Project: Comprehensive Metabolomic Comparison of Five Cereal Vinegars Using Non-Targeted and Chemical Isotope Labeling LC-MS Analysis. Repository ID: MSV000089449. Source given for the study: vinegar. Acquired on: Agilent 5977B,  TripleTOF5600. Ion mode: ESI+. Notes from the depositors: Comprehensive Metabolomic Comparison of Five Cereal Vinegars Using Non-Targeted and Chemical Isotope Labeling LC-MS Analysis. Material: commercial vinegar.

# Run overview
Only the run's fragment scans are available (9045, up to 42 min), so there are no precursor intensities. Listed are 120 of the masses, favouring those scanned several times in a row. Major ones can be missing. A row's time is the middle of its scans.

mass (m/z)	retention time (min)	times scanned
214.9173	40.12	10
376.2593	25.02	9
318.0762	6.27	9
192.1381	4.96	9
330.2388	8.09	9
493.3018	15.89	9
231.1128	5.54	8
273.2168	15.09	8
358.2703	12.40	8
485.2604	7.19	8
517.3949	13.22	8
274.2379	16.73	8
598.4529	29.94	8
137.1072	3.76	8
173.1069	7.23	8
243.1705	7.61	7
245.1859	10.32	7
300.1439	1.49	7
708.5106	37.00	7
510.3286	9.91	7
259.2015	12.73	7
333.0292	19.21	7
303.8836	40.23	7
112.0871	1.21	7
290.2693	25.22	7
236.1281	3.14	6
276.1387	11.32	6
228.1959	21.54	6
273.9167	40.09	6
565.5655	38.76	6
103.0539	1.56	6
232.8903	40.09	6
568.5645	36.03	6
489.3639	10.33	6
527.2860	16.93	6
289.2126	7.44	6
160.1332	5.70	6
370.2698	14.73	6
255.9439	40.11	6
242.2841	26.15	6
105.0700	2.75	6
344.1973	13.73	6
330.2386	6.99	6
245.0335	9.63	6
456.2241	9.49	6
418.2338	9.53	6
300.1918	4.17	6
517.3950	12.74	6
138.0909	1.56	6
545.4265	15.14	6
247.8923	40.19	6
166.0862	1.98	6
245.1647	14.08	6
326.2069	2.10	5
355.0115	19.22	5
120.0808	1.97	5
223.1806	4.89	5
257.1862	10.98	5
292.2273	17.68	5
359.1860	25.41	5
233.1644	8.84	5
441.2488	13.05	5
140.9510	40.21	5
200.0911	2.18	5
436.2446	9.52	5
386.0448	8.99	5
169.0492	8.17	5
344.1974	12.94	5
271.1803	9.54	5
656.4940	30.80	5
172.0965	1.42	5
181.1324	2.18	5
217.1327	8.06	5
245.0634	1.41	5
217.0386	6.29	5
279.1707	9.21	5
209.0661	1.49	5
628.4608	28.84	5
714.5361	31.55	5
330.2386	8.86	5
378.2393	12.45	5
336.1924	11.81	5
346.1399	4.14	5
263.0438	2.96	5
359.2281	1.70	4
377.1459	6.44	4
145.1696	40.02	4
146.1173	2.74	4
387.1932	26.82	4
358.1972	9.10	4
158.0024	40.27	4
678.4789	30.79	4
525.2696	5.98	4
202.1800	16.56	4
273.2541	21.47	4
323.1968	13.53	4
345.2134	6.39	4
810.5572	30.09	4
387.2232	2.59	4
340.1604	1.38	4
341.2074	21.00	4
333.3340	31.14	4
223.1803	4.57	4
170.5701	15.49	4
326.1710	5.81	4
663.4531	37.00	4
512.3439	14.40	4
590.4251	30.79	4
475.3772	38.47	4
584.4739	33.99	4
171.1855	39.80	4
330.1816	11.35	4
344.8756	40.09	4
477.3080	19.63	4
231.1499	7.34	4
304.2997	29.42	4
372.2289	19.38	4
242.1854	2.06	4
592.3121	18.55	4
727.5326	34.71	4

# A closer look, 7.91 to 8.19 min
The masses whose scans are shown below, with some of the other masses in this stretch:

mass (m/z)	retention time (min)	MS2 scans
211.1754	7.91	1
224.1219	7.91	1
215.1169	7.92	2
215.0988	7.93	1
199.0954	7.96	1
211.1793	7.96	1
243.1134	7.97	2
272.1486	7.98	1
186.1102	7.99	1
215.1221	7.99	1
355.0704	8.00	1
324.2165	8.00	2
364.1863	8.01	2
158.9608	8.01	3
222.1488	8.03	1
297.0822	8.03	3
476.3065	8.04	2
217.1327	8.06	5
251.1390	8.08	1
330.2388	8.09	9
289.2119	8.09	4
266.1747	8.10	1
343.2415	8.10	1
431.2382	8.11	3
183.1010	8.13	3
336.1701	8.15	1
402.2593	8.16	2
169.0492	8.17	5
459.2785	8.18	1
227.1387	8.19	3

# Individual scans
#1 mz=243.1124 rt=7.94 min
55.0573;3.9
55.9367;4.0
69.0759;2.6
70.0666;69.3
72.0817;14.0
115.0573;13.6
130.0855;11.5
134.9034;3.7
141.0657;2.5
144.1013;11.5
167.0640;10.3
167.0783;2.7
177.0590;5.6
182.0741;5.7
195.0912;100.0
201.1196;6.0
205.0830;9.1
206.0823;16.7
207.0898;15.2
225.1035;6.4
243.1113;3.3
Best ion formula, uncertain: C14H15N2O2+. This scan alone may not settle the call.

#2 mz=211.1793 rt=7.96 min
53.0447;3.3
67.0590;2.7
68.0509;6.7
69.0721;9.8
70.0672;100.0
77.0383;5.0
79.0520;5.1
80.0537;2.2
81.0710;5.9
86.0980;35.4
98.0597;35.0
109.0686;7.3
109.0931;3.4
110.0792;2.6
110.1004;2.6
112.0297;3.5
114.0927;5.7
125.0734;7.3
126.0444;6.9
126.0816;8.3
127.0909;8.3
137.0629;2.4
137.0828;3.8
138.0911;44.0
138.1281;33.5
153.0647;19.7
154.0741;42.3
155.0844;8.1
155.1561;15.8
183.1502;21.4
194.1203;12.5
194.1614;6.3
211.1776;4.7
Fragments with one fitting formula: 138.1281 C9H16N+.

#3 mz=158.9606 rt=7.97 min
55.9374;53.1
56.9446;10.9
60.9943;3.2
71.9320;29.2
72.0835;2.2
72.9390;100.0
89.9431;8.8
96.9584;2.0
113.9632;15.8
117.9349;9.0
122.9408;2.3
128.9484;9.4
Reads as inorganic or metal-containing ion. Confidence 0.80.

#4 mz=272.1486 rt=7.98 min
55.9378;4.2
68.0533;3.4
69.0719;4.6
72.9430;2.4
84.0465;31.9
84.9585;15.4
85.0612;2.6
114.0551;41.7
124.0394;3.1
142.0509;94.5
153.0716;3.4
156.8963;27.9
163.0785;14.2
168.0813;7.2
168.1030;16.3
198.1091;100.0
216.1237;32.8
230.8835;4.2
Fragments with one fitting formula: 142.0509 C6H8NO3+, 114.0551 C5H8NO2+.

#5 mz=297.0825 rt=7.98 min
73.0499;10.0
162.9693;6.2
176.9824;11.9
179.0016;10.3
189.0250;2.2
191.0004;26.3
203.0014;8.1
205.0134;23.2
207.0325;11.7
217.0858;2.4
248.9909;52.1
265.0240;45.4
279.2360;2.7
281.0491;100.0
Reads as siloxane background ion. Confidence 0.95.

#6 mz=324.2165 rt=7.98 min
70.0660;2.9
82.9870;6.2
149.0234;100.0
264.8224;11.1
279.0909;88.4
Ion formula C18H30NO4+; adduct and structure open. Confidence 0.93. Class: Benzene and substituted derivatives.
Peaks: 149.0234 = C8H5O3+

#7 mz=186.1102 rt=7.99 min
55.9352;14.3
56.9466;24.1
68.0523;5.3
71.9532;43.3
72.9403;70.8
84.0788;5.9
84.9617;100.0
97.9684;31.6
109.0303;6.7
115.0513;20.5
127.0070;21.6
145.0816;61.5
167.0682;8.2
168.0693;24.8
Best ion formula, uncertain: C12H13N2+. The selected precursor is its M+1 isotope peak.

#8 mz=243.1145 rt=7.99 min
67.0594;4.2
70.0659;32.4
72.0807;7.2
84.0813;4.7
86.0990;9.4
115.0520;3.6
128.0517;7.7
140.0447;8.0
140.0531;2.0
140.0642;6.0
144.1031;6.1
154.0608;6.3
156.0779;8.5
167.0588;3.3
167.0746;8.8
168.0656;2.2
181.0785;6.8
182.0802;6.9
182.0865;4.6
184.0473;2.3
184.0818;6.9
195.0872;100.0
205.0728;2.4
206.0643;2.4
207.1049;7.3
Best ion formula, uncertain: C14H15N2O2+. This scan alone may not settle the call. Much of the strong signal is not assigned to this ion.

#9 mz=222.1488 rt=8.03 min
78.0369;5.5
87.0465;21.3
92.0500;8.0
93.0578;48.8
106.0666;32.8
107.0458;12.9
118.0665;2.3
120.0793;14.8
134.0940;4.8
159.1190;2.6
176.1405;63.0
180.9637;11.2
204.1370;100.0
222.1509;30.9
Best ion formula, uncertain: C13H20NO2+. The call may need more than this one scan.

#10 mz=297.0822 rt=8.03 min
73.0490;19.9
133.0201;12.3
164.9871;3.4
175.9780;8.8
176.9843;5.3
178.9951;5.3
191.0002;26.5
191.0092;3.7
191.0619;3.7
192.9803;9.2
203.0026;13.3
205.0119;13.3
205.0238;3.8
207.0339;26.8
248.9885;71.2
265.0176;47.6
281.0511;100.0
Reads as siloxane background ion. Confidence 0.95.

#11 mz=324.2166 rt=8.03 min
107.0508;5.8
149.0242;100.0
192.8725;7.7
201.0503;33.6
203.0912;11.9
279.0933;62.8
Ion C18H30NO4+, likely [M+NH4]+ of C18H26O4; structure open.

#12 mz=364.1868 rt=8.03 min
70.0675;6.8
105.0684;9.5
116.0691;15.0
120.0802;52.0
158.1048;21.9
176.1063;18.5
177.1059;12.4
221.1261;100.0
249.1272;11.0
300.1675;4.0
[M+H]+ of C18H25N3O5; a weak lead is Phe-Thr-Pro, CC(O)C(NC(=O)C(N)Cc1ccccc1)C(=O)N1CCCC1C(=O)O or something close to it. Confidence 0.52. Class: Carboxylic acids and derivatives.
Peaks: 120.0802 = C8H10N+; 176.1063 = C11H14NO+; 249.1272 = C16H15N3+•
Structure candidates for C18H25N3O5 [M+H]+, most likely first: Phe-Thr-Pro, CC(O)C(NC(=O)C(N)Cc1ccccc1)C(=O)N1CCCC1C(=O)O 0.41; not listed 0.59

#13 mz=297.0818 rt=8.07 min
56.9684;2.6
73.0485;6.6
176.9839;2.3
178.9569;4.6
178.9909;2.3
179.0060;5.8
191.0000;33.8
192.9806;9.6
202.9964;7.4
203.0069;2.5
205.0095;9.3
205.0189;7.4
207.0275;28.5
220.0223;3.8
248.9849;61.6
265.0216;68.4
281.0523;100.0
Reads as siloxane background ion. Confidence 0.95.

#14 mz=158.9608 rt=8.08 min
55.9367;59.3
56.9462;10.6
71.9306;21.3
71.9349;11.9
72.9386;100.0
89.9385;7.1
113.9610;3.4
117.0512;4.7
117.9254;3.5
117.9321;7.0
Reads as inorganic or metal-containing ion. Confidence 0.80.

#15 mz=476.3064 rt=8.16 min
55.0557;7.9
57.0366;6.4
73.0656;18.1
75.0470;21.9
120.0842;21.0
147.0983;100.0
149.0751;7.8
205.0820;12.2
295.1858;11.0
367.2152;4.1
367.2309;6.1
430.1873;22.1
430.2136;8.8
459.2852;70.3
Best ion formula, uncertain: C20H46NO11+. This ion alone may not settle the call. Much of the strong signal is not assigned to this ion.

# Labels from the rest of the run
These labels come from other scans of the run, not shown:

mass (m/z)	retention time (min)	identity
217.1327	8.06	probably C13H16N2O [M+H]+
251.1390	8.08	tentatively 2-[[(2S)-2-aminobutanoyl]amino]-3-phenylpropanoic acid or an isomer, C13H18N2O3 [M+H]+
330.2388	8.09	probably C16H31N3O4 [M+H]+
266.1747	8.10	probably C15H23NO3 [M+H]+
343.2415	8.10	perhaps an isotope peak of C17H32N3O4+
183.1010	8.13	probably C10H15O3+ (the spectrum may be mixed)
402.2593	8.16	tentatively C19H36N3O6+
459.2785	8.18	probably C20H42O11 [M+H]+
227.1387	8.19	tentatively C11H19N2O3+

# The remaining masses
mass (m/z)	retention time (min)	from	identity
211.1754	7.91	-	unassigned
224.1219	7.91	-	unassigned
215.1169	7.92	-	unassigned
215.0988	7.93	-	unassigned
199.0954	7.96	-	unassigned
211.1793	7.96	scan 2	unassigned
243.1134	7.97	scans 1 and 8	tentatively C14H15N2O2+
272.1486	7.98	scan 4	unassigned
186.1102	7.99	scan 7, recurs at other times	perhaps an isotope peak of C12H13N2+ (perhaps background, or a peak's tail)
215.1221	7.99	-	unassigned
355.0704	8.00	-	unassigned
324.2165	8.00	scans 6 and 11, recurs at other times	probably C18H26O4 [M+NH4]+ (perhaps background, or a peak's tail)
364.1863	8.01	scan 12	tentatively Phe-Thr-Pro or an isomer, C18H25N3O5 [M+H]+
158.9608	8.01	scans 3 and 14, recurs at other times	probably an inorganic or metal-containing ion (perhaps background, or a peak's tail)
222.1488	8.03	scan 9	tentatively C13H20NO2+
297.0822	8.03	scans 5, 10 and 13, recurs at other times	probably a siloxane background ion (perhaps background, or a peak's tail)
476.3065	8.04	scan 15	tentatively C20H46NO11+ (the spectrum may be mixed)
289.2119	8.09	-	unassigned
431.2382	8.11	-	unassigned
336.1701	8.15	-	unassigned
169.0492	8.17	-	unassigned